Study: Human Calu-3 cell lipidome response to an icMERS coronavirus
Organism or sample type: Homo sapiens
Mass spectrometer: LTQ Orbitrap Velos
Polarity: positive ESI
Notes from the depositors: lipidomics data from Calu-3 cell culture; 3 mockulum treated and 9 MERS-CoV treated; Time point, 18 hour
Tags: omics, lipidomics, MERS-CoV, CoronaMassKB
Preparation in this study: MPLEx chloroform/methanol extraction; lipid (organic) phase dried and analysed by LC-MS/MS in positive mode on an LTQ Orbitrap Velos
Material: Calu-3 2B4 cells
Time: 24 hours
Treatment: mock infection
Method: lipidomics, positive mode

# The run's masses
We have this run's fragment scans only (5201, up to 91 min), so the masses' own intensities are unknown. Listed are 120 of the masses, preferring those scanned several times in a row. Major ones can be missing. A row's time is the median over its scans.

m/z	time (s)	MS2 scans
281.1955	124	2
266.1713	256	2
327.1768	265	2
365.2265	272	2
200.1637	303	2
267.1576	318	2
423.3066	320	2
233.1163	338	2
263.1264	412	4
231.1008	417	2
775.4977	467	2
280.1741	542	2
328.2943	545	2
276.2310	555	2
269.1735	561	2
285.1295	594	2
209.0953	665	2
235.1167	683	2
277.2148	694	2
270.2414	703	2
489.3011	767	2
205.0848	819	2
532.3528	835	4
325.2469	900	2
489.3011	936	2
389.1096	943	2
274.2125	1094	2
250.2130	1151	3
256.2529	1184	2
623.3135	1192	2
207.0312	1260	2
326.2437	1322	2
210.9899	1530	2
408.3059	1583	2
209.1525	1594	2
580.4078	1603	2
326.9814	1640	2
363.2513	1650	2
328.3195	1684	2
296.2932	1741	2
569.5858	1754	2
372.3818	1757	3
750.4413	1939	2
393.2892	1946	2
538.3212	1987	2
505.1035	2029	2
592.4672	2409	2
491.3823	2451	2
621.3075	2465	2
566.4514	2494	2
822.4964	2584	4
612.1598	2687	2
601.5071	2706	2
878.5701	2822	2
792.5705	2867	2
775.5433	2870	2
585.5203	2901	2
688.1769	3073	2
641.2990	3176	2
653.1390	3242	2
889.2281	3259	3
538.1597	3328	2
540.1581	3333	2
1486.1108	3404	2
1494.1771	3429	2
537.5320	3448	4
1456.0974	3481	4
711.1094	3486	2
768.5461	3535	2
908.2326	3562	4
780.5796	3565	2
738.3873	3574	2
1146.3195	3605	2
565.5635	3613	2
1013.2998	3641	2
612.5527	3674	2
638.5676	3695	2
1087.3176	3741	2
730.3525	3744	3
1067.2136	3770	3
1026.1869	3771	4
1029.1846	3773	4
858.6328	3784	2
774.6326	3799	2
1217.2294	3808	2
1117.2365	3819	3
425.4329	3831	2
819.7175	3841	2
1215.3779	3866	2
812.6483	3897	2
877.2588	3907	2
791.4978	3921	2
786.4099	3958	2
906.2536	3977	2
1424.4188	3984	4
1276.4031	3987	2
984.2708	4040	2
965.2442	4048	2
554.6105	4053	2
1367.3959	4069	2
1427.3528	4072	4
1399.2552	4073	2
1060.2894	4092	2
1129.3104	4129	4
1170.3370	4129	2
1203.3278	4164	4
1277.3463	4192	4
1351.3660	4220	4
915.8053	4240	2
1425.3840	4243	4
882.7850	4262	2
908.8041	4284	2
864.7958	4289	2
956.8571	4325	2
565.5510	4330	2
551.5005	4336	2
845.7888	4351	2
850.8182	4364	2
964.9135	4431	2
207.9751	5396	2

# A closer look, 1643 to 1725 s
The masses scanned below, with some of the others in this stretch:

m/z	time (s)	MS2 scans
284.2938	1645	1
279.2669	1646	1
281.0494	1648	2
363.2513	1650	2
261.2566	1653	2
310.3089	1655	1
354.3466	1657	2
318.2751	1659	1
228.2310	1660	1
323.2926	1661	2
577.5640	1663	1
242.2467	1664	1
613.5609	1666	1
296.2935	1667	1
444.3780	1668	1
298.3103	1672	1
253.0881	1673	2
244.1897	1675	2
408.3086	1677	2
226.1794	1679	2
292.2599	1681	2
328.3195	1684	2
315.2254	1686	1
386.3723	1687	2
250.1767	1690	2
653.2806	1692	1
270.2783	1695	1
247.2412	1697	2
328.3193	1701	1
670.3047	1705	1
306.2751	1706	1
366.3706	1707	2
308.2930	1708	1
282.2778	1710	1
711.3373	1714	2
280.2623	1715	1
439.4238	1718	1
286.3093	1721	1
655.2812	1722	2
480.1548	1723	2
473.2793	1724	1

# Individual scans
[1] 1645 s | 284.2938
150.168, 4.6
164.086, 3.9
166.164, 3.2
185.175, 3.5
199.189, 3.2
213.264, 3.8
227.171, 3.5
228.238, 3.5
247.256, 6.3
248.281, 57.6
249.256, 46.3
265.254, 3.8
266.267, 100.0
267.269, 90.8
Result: Best ion formula, uncertain: C18H38NO+. Some main peaks are unassigned, so the spectrum may be mixed.

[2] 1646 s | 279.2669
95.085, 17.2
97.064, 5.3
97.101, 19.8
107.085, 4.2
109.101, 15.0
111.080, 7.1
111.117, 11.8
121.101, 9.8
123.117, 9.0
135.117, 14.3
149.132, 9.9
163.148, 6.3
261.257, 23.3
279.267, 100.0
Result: Tentatively the lipid FA 19:1 (C19H36O2, [M+H-H2O]+).
Peak formulas, by exact mass: 95.085 C7H11+ | 97.064 C6H9O+ | 97.101 C7H13+ | 107.085 C8H11+ | 109.101 C8H13+ | 111.080 C7H11O+ | 111.117 C8H15+ | 121.101 C9H13+ | 123.117 C9H15+ | 135.117 C10H15+ | 149.132 C11H17+ | 163.148 C12H19+ | 261.257 C19H33+ | 279.267 C19H35O+ precursor

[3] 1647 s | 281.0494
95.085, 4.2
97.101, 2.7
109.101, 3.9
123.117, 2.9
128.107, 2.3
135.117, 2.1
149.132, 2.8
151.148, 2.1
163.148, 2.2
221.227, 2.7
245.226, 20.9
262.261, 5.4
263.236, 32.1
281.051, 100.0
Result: Not annotated.

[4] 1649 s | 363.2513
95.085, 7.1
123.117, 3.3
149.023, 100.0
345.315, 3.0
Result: C22H35O4+; most likely C22H34O4 as [M+H]+. No structure assigned. Likely class: Benzene and substituted derivatives.
Peak formulas, by exact mass: 95.085 C7H11+ | 149.023 C8H5O3+

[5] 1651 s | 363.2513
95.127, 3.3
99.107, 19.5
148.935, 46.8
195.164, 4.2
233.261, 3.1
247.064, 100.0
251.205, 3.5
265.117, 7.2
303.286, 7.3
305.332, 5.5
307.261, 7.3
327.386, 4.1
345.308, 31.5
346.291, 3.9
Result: The ion is C22H35O4+. A better scan would help confirm this. Some main peaks are unassigned, so the spectrum may be mixed.

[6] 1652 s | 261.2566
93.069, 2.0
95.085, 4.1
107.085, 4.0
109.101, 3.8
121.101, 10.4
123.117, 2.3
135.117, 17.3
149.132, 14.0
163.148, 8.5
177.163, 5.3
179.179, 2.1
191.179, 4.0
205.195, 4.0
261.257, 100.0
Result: The ion is C19H33+.
Peak formulas, by exact mass: 93.069 C7H9+ | 95.085 C7H11+ | 107.085 C8H11+ | 109.101 C8H13+ | 121.101 C9H13+ | 123.117 C9H15+ | 135.117 C10H15+ | 149.132 C11H17+ | 163.148 C12H19+ | 177.163 C13H21+ | 179.179 C13H23+ | 191.179 C14H23+ | 205.195 C15H25+ | 261.257 C19H33+ precursor

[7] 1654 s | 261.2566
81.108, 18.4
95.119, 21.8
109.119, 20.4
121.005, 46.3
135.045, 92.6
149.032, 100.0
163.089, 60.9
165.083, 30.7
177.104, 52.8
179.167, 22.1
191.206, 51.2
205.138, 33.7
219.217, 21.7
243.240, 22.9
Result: The ion is C19H33+. A better scan would help confirm this. Some main peaks are unassigned, so the spectrum may be mixed.

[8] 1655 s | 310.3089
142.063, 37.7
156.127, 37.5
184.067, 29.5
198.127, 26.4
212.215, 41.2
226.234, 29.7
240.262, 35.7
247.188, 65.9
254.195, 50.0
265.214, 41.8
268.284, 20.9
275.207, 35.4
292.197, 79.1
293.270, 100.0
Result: Best ion formula, uncertain: C20H40NO+. Some main peaks are unassigned, so the spectrum may be mixed.

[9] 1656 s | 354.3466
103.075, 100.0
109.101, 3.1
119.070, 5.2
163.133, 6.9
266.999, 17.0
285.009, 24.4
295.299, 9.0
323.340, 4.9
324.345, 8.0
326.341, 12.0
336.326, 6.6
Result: Small ions: 119.070 C5H11O3+, 103.075 C5H11O2+.

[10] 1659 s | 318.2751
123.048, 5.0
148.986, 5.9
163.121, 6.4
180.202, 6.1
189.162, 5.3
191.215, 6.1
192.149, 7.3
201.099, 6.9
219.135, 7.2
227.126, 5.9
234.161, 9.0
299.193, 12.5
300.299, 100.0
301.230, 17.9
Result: The ion is C19H37NNaO+. This ion alone may not settle the call.

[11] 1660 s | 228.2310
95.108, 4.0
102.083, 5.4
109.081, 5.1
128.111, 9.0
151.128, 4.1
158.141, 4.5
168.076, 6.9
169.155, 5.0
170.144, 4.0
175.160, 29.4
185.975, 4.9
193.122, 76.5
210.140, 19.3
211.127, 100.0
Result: Best ion formula, uncertain: C14H30NO+. Some main peaks are unassigned, so the spectrum may be mixed.

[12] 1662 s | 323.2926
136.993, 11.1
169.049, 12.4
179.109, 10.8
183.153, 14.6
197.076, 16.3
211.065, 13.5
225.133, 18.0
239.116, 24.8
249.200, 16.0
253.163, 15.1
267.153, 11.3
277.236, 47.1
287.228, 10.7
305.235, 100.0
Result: The ion is C21H39O2+. A better scan would help confirm this. Some main peaks are unassigned, so the spectrum may be mixed.

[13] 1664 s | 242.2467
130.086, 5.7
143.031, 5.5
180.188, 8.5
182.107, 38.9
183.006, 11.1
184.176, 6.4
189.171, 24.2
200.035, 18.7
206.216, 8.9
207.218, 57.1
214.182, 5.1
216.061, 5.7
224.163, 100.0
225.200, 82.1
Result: Best ion formula, uncertain: C15H32NO+. A better scan would help confirm this. Some main peaks are unassigned, so the spectrum may be mixed.

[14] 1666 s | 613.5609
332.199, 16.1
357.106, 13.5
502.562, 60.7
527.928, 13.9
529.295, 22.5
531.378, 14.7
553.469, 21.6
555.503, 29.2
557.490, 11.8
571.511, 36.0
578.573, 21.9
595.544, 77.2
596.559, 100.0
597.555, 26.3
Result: The ion is C38H74N2NaO2+. This ion alone may not settle the call.

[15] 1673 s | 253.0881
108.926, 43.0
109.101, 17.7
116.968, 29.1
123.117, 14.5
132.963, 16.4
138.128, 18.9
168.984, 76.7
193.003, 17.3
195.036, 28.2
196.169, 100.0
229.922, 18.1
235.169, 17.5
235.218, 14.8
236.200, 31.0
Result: Small ions: 123.117 C9H15+, 109.101 C8H13+.

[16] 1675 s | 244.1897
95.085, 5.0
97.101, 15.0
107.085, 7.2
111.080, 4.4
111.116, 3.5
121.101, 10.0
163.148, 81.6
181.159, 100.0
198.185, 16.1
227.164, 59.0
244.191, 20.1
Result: The ion is C13H26NO3+.
Peak formulas, by exact mass: 95.085 C7H11+ | 97.101 C7H13+ | 107.085 C8H11+ | 111.080 C7H11O+ | 121.101 C9H13+ | 163.148 C12H19+ | 181.159 C12H21O+ | 198.185 C12H24NO+ | 227.164 C13H23O3+ | 244.191 C13H26NO3+ precursor

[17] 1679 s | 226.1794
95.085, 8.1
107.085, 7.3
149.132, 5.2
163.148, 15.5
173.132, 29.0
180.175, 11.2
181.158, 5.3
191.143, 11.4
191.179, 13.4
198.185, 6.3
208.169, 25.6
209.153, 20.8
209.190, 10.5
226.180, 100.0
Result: The ion is C13H24NO2+.
Peak formulas, by exact mass: 95.085 C7H11+ | 107.085 C8H11+ | 149.132 C11H17+ | 163.148 C12H19+ | 173.132 C13H17+ | 180.175 C12H22N+ | 181.158 C12H21O+ | 191.143 C13H19O+ | 198.185 C12H24NO+ | 208.169 C13H22NO+ | 209.153 C13H21O2+ | 226.180 C13H24NO2+ precursor

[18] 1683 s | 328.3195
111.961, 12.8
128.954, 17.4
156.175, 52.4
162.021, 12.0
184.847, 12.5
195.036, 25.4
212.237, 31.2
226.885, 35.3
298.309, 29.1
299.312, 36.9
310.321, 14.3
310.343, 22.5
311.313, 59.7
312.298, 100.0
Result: Best ion formula, uncertain: C20H42NO2+.

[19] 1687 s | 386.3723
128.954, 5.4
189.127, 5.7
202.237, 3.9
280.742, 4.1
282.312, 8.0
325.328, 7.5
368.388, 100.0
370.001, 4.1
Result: Best ion formula, uncertain: C22H48N3O2+. A better scan would help confirm this.

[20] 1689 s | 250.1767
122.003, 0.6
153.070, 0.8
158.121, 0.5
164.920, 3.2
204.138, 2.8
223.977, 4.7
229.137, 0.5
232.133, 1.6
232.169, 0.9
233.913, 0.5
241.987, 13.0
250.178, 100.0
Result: Likely inorganic or metal-containing ion.

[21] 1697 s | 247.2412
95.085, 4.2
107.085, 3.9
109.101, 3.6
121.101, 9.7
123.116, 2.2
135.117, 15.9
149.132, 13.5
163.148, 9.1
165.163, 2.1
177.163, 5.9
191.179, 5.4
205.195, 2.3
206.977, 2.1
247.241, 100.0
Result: The ion is C18H31+.
Peak formulas, by exact mass: 95.085 C7H11+ | 107.085 C8H11+ | 109.101 C8H13+ | 121.101 C9H13+ | 123.116 C9H15+ | 135.117 C10H15+ | 149.132 C11H17+ | 163.148 C12H19+ | 165.163 C12H21+ | 177.163 C13H21+ | 191.179 C14H23+ | 205.195 C15H25+ | 247.241 C18H31+ precursor

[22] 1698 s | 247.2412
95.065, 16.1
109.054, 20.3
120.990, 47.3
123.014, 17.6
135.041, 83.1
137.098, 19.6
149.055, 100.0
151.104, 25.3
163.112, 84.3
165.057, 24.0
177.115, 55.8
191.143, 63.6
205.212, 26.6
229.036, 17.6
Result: The ion is C18H31+. A better scan would help confirm this. Some main peaks are unassigned, so the spectrum may be mixed.

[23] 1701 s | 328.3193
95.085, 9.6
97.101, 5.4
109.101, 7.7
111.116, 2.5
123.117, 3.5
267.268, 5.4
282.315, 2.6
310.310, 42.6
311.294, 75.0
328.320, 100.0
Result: [M+H]+ of C20H41NO2; probably NAE 18:0, CCCCCCCCCCCCCCCCCC(=O)NCCO or a near isomer. Likely class: Organonitrogen compounds.
Peak formulas, by exact mass: 95.085 C7H11+ | 97.101 C7H13+ | 109.101 C8H13+ | 123.117 C9H15+ | 267.268 C18H35O+ | 310.310 C20H40NO+ | 311.294 C20H39O2+ | 328.320 C20H42NO2+ precursor

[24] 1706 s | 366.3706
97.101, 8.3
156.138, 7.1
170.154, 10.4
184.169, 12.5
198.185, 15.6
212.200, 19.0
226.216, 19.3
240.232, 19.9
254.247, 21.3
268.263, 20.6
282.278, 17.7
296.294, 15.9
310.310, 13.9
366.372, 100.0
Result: C24H48NO+; most likely C24H47NO as [M+H]+. No structure assigned. Likely class: Fatty Acyls.
Peak formulas, by exact mass: 97.101 C7H13+ | 156.138 C9H18NO+ | 170.154 C10H20NO+ | 184.169 C11H22NO+ | 198.185 C12H24NO+ | 212.200 C13H26NO+ | 226.216 C14H28NO+ | 240.232 C15H30NO+ | 254.247 C16H32NO+ | 268.263 C17H34NO+ | 282.278 C18H36NO+ | 296.294 C19H38NO+ | 310.310 C20H40NO+ | 366.372 C24H48NO+ precursor

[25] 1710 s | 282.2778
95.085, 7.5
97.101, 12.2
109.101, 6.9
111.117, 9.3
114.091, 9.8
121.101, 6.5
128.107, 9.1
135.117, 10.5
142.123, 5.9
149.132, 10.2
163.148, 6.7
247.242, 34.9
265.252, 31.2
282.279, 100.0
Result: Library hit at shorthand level: FA 18:1 amide | C18H35NO | [M+H]+.
Peak formulas, by exact mass: 95.085 C7H11+ | 97.101 C7H13+ | 109.101 C8H13+ | 111.117 C8H15+ | 114.091 C6H12NO+ | 121.101 C9H13+ | 128.107 C7H14NO+ | 135.117 C10H15+ | 142.123 C8H16NO+ | 149.132 C11H17+ | 247.242 C18H31+ | 265.252 C18H33O+ | 282.279 C18H36NO+ precursor

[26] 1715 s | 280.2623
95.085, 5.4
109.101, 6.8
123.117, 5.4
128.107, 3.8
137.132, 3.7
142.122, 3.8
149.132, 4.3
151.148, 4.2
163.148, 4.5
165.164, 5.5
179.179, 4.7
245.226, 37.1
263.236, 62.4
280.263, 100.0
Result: The ion is C18H34NO+.
Peak formulas, by exact mass: 95.085 C7H11+ | 109.101 C8H13+ | 123.117 C9H15+ | 128.107 C7H14NO+ | 137.132 C10H17+ | 142.122 C8H16NO+ | 149.132 C11H17+ | 151.148 C11H19+ | 163.148 C12H19+ | 165.164 C12H21+ | 179.179 C13H23+ | 245.226 C18H29+ | 263.236 C18H31O+ | 280.263 C18H34NO+ precursor

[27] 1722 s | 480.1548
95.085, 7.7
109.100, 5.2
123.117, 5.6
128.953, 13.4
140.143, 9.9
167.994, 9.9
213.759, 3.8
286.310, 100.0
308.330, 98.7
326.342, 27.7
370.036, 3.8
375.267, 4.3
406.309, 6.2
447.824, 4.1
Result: Small ions: 140.143 C9H18N+, 123.117 C9H15+, 95.085 C7H11+.

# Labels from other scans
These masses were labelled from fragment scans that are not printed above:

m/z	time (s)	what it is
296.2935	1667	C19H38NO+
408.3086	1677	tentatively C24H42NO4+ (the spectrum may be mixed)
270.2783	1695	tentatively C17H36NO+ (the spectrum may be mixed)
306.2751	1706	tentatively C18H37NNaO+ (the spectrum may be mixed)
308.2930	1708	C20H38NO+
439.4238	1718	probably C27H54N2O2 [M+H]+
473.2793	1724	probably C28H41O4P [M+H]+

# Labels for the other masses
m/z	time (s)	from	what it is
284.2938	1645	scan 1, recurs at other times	tentatively C18H38NO+ (the spectrum may be mixed) (perhaps background, or a peak's tail)
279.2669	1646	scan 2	tentatively FA 19:1, C19H36O2 [M+H-H2O]+
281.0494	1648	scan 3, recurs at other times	unknown (perhaps background, or a peak's tail)
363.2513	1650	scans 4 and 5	probably C22H34O4 [M+H]+
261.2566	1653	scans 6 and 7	C19H33+
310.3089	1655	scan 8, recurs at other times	tentatively C20H40NO+ (the spectrum may be mixed) (perhaps background, or a peak's tail)
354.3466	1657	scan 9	unknown
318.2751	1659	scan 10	probably C19H37NNaO+
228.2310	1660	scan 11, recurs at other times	tentatively C14H30NO+ (the spectrum may be mixed) (perhaps background, or a peak's tail)
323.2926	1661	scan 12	probably C21H39O2+ (the spectrum may be mixed)
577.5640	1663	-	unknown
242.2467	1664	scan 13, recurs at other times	tentatively C15H32NO+ (the spectrum may be mixed) (perhaps background, or a peak's tail)
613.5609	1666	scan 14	probably C38H74N2NaO2+
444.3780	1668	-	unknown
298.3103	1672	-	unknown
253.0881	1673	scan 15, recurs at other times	unknown (perhaps background, or a peak's tail)
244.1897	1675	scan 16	C13H26NO3+
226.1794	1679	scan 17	C13H24NO2+
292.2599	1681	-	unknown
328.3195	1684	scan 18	tentatively C20H42NO2+
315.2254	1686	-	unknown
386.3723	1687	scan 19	tentatively C22H48N3O2+
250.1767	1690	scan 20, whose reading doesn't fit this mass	unknown
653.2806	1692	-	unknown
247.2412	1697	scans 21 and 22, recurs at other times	C18H31+ (perhaps background, or a peak's tail)
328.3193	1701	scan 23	likely NAE 18:0 or an isomer, C20H41NO2 [M+H]+
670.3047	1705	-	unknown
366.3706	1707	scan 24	probably C24H47NO [M+H]+
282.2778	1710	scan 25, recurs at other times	putatively FA 18:1 amide, C18H35NO [M+H]+, usually a lab contaminant (perhaps background, or a peak's tail)
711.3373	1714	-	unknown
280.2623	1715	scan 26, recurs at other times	C18H34NO+ (perhaps background, or a peak's tail)
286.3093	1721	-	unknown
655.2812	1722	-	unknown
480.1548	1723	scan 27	unknown